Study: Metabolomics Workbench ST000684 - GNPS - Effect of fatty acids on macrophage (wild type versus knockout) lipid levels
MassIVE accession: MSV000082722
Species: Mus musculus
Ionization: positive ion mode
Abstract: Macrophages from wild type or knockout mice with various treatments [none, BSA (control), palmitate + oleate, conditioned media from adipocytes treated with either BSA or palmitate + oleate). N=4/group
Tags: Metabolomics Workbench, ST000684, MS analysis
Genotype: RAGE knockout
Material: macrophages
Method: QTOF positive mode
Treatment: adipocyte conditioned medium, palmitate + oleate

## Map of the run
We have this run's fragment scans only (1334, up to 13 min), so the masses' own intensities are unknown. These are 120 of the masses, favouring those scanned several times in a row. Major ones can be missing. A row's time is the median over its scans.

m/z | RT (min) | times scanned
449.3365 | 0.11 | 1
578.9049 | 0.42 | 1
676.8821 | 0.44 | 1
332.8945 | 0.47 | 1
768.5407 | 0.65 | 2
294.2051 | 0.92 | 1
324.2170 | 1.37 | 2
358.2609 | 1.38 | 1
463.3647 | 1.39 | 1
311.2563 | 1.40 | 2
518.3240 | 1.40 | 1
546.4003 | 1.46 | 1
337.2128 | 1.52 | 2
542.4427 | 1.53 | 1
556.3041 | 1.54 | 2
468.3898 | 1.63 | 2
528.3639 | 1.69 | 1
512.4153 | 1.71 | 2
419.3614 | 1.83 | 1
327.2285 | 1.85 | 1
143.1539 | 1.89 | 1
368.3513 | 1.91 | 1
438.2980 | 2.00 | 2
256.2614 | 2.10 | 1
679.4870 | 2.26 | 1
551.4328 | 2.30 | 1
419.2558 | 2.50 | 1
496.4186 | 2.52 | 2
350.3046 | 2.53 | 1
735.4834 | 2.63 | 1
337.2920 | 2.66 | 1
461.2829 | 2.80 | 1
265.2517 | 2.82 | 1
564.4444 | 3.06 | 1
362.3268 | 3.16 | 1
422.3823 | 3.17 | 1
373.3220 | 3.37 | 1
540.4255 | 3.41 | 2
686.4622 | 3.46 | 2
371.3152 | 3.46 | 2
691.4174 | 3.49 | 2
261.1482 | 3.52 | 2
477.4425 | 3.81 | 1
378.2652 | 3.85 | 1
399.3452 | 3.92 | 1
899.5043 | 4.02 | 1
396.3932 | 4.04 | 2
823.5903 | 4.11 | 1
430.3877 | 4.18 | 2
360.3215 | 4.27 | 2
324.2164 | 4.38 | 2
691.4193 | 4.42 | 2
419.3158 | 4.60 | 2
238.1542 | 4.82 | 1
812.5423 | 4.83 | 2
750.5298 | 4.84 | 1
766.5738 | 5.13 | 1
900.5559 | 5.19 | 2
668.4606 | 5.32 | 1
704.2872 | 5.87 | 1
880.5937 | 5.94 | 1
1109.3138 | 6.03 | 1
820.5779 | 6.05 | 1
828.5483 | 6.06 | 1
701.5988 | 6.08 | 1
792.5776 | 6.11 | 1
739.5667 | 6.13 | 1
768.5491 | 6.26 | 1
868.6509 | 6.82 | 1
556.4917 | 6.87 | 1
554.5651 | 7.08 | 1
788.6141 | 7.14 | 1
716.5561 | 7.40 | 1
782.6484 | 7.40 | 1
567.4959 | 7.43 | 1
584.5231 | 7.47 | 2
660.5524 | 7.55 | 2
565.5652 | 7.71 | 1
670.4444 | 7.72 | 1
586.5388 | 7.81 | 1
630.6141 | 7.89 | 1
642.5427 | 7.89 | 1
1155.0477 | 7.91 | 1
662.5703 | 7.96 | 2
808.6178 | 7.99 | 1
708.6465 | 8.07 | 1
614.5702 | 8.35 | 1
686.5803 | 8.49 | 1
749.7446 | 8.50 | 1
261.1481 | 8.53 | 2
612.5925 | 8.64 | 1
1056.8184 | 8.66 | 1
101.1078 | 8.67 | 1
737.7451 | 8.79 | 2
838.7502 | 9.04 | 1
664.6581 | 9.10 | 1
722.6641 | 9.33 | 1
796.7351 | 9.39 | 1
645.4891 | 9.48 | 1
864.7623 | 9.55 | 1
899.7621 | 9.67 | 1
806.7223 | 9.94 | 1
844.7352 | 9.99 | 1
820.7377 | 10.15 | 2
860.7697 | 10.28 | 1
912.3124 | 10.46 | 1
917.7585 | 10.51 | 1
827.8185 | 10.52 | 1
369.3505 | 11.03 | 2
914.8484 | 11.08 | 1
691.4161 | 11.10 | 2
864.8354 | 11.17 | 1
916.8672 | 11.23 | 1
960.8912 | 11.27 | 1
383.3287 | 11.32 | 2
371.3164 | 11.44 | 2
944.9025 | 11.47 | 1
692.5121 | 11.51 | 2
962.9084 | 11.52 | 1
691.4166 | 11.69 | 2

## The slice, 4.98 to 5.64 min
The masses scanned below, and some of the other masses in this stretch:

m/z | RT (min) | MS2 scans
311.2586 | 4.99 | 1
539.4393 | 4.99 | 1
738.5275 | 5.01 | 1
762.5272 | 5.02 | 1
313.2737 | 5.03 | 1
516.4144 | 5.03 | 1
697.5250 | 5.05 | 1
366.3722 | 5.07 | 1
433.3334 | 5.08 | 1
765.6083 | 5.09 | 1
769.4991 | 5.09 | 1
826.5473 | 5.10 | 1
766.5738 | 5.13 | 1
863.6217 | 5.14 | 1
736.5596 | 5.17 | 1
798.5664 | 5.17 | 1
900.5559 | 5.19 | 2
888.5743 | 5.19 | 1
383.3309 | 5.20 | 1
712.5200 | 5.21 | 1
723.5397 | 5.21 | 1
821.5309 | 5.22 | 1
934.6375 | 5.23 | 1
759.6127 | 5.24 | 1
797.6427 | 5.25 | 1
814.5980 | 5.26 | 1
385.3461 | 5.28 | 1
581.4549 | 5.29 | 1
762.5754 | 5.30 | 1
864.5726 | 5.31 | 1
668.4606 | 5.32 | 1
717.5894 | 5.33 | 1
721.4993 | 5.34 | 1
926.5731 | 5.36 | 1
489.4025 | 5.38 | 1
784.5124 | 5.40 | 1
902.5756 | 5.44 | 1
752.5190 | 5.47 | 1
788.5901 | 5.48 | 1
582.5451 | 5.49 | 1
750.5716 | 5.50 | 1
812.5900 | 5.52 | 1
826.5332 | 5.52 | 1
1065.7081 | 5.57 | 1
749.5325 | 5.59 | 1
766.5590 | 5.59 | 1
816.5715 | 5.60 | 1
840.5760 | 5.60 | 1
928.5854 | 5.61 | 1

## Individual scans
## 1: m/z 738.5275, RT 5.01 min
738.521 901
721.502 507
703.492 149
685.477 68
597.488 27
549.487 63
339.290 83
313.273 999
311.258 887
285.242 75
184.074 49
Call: Tentative composition C38H77NO10P+.
Peak assignments: 285.242 C17H33O3+; 311.258 C19H35O3+; 313.273 C19H37O3+; 339.290 C21H39O3+; 549.487 C35H65O4+; 685.477 C38H70O8P+ loss of 2 H2O + NH3; 703.492 C38H72O9P+ loss of H2O + NH3; 721.502 C38H74O10P+ loss of NH3; 738.521 precursor

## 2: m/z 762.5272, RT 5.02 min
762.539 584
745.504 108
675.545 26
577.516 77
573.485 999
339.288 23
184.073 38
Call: [M+NH4]+ of PG 34:3, C40H73O10P (rule-based lipid annotation).
Peak assignments: 573.485 C37H65O4+; 577.516 C37H69O4+; 745.504 C40H74O10P+ loss of NH3

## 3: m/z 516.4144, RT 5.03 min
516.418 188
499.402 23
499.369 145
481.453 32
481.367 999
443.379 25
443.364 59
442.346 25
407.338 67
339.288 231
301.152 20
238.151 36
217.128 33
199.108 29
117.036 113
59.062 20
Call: Formula candidates: C31H54N3O3+, score 0.16.

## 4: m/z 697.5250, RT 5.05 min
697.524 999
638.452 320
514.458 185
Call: Probably SM 32:1;O2, C37H75N2O6P, as [M+Na]+.
Peak assignments: 638.452 C34H66NNaO6P+ loss of C3H9N; 697.524 precursor

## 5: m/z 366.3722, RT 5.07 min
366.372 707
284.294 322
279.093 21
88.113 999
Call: Likely formula C24H47NO ([M+H]+, ion C24H48NO+). A better scan would help confirm this.
Possible structures for C24H47NO [M+H]+ (probability): N-pentylnonadec-9-enamide, CCCCCCCCCC=CCCCCCCCC(=O)NCCCCC 0.13; other 0.87
Peak assignments: 88.113 C5H14N+; 284.294 C18H38NO+ loss of C6H10; 366.372 precursor

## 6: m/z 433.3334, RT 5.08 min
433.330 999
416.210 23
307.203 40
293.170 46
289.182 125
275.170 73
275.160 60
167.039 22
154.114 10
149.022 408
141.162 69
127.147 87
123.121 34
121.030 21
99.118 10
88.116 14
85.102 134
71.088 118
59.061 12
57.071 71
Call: Likely formula C27H44O4 ([M+H]+, ion C27H45O4+). A better scan would help confirm this.
Possible structures for C27H44O4 [M+H]+ (probability): 2-O-decyl 1-O-nonyl benzene-1,2-dicarboxylate, CCCCCCCCCCOC(=O)c1ccccc1C(=O)OCCCCCCCCC 0.11; other 0.89
Peak assignments: 85.102 C6H13+; 127.147 C9H19+; 141.162 C10H21+; 149.022 C8H5O3+; 433.330 precursor

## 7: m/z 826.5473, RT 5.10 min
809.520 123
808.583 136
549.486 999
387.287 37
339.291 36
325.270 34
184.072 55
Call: [M+NH4]+ of PI 32:1, C41H77O13P.
Peak assignments: 184.072 C5H15NO4P+; 549.486 C35H65O4+; 809.520 C41H78O13P+ loss of NH3

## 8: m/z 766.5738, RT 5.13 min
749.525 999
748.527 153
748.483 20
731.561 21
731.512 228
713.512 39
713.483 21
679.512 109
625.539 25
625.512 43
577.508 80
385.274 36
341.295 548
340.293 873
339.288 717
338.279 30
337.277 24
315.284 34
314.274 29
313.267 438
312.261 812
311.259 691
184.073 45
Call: Tentative composition C44H81NO7P+.

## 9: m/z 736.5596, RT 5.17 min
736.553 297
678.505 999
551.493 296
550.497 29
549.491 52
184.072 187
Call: Tentative composition C44H71N7NaO+. A better scan would help confirm this.
Peak assignments: 184.072 C10H11NNaO+; 549.491 C36H61N4+; 678.505 C42H65N5NaO+ loss of C2H6N2; 736.553 precursor

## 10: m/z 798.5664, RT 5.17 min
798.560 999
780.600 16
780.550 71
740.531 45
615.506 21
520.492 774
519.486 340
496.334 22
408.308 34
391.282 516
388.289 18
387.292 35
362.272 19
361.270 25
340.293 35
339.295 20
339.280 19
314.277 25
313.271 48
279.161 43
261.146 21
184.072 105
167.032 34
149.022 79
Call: Tentative composition C44H81NO9P+. A better scan would help confirm this.
Peak assignments: 149.022 C8H5O3+; 184.072 C5H15NO4P+; 313.271 C19H37O3+; 391.282 C24H39O4+; 519.486 C31H68O3P+; 780.550 C44H79NO8P+ loss of H2O; 798.560 precursor

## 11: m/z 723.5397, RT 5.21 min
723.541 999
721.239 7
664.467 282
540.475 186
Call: Likely formula C39H77N2O6P ([M+Na]+, ion C39H77N2NaO6P+). Likely class: Sphingolipids.
Peak assignments: 664.467 C36H68NNaO6P+ loss of C3H9N; 723.541 precursor

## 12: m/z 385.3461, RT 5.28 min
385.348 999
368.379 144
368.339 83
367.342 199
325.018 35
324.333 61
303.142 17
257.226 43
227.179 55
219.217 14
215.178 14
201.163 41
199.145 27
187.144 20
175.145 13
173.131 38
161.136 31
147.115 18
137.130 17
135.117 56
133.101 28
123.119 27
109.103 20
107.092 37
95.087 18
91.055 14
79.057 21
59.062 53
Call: Likely formula C27H44O ([M+H]+, ion C27H45O+).

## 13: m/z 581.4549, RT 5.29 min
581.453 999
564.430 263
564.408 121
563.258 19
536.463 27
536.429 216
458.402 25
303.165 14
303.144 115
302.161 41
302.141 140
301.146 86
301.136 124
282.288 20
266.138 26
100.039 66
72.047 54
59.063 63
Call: Losses from the precursor: NH3 to 564.430. By mass alone: 100.039 C4H6NO2+.

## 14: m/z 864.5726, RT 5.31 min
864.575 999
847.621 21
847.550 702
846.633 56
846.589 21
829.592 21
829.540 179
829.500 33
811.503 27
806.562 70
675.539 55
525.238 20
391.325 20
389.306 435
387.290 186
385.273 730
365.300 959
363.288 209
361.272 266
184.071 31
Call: Ion formula C48H83NO10P+; adduct and structure open. Likely class: Glycerophospholipids.
Peak assignments: 361.272 C23H37O3+; 363.288 C23H39O3+; 387.290 C25H39O3+; 806.562 C46H81NO8P+ loss of C2H2O2; 829.540 C48H78O9P+ loss of H2O + NH3; 847.550 C48H80O10P+ loss of NH3; 864.575 precursor

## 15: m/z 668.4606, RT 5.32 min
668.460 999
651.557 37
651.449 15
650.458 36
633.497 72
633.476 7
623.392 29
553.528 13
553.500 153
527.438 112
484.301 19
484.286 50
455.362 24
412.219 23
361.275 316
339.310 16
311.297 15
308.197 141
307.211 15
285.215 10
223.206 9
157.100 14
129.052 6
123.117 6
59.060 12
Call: Probably PE O-32:5, C37H66NO7P, as [M+H]+.
Peak assignments: 157.100 C12H13+; 308.197 C14H31NO4P+; 455.362 C27H52O3P+; 668.460 precursor

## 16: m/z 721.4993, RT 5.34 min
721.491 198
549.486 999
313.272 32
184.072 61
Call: Tentative composition C38H74O10P+. Likely class: Glycerophospholipids.
Peak assignments: 549.486 C35H65O4+; 721.491 precursor

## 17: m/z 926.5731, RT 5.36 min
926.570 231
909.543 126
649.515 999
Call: Level 3: PI 40:7 | C49H81O13P | [M+NH4]+.
Peak assignments: 909.543 C49H82O13P+ loss of NH3; 926.570 precursor

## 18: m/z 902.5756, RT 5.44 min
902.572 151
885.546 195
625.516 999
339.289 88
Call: [M+NH4]+ of PI 38:5, C47H81O13P (rule-based lipid annotation).
Peak assignments: 339.289 C21H39O3+; 885.546 C47H82O13P+ loss of NH3; 902.572 precursor

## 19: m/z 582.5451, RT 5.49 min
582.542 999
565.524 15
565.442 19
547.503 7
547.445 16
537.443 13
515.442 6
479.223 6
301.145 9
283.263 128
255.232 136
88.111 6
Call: Tentative composition C36H72NO4+.
Peak assignments: 255.232 C16H31O2+; 283.263 C18H35O2+; 582.542 precursor

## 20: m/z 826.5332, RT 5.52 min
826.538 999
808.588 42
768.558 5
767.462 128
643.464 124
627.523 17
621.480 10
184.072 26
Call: Likely formula C46H78NO8P ([M+Na]+, ion C46H78NNaO8P+). Likely class: Glycerophospholipids.
Peak assignments: 767.462 C43H69NaO8P+ loss of C3H9N; 826.538 precursor

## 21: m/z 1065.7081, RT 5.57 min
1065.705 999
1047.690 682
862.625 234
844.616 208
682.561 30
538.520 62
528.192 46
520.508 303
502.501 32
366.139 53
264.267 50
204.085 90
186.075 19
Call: Likely formula C54H100N2O18 ([M+H]+, ion C54H101N2O18+). Likely class: Sphingolipids.
Possible structures for C54H100N2O18 [M+H]+ (probability): GA2 d18:1/16:0, CCCCCCCCCCCCCC=CC(O)C(COC1OC(CO)C(OC2OC(CO)C(OC3OC(CO)C(O)C(O)C3NC(C)=O)C(O)C2O)C(O)C1O)NC(=O)CCCCCCCCCCCCCCC 0.15; CCCCCCCCCCCCCC=CC(O)C(COC1OC(CO)C(OC2OC(CO)C(O)C(OC3OC(CO)C(O)C(O)C3NC(C)=O)C2O)C(O)C1O)NC(=O)CCCCCCCCCCCCCCC 0.08; other 0.77
Peak assignments: 204.085 C8H14NO5+; 264.267 C18H34N+; 366.139 C14H24NO10+; 502.501 C34H64NO+; 682.561 C40H76NO7+; 844.616 C46H86NO12+; 862.625 C46H88NO13+; 1047.690 C54H99N2O17+ loss of H2O; 1065.705 precursor

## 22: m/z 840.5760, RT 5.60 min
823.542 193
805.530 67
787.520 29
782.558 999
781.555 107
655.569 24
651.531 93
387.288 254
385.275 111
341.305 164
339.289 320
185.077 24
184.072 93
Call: Ion formula C46H83NO10P+; adduct and structure open. Likely class: Glycerophospholipids.
Peak assignments: 184.072 C5H15NO4P+; 339.289 C21H39O3+; 341.305 C21H41O3+; 385.275 C25H37O3+; 387.288 C25H39O3+; 781.555 C44H80NO8P+•; 805.530 C46H78O9P+ loss of H2O + NH3; 823.542 C46H80O10P+ loss of NH3

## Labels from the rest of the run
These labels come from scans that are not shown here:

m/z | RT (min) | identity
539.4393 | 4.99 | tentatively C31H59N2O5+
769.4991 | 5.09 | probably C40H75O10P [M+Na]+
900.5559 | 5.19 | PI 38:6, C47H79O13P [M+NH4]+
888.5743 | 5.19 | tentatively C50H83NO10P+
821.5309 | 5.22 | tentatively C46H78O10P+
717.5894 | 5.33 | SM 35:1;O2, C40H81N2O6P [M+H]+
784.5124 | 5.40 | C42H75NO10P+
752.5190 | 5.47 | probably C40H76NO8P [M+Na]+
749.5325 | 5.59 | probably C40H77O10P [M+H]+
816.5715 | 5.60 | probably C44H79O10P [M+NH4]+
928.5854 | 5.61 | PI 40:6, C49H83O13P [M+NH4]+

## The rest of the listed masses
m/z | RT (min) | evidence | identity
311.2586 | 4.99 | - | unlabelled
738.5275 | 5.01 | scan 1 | tentatively C38H77NO10P+
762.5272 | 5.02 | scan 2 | PG 34:3 or its isomer BMP, C40H73O10P [M+NH4]+
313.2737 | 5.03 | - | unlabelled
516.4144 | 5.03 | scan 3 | unlabelled
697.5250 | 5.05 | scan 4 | likely SM 32:1;O2, C37H75N2O6P [M+Na]+
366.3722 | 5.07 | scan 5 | probably C24H47NO [M+H]+
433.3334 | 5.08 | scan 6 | probably C27H44O4 [M+H]+
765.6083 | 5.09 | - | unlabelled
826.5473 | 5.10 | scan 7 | PI 32:1, C41H77O13P [M+NH4]+
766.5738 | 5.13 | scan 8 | tentatively C44H81NO7P+
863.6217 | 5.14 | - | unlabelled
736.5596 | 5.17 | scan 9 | tentatively C44H71N7NaO+
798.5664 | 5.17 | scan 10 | tentatively C44H81NO9P+
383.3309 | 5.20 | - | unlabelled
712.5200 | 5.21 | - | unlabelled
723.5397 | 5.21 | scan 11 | probably C39H77N2O6P [M+Na]+
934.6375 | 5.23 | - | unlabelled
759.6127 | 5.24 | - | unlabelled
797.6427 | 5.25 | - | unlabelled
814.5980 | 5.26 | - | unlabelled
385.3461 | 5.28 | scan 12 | probably C27H44O [M+H]+
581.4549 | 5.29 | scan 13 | unlabelled
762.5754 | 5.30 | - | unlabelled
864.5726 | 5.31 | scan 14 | C48H83NO10P+
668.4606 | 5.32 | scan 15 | likely PE O-32:5, C37H66NO7P [M+H]+
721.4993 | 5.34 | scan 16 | tentatively C38H74O10P+
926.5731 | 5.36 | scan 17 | PI 40:7, C49H81O13P [M+NH4]+
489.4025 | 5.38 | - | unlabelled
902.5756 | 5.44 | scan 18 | PI 38:5, C47H81O13P [M+NH4]+
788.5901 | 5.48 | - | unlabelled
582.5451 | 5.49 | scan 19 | tentatively C36H72NO4+
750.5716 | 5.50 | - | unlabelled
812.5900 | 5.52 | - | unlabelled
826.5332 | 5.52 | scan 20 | probably C46H78NO8P [M+Na]+
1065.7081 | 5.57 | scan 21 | probably C54H100N2O18 [M+H]+
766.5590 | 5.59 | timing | probably [M+NH4]+ of the molecule that gives 749.5325 (C40H77O10P)
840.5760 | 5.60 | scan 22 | C46H83NO10P+

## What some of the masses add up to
- At 5.59 min, 2 masses probably come from one molecule, C40H77O10P: 749.5325 [M+H]+ and 766.5590 [M+NH4]+.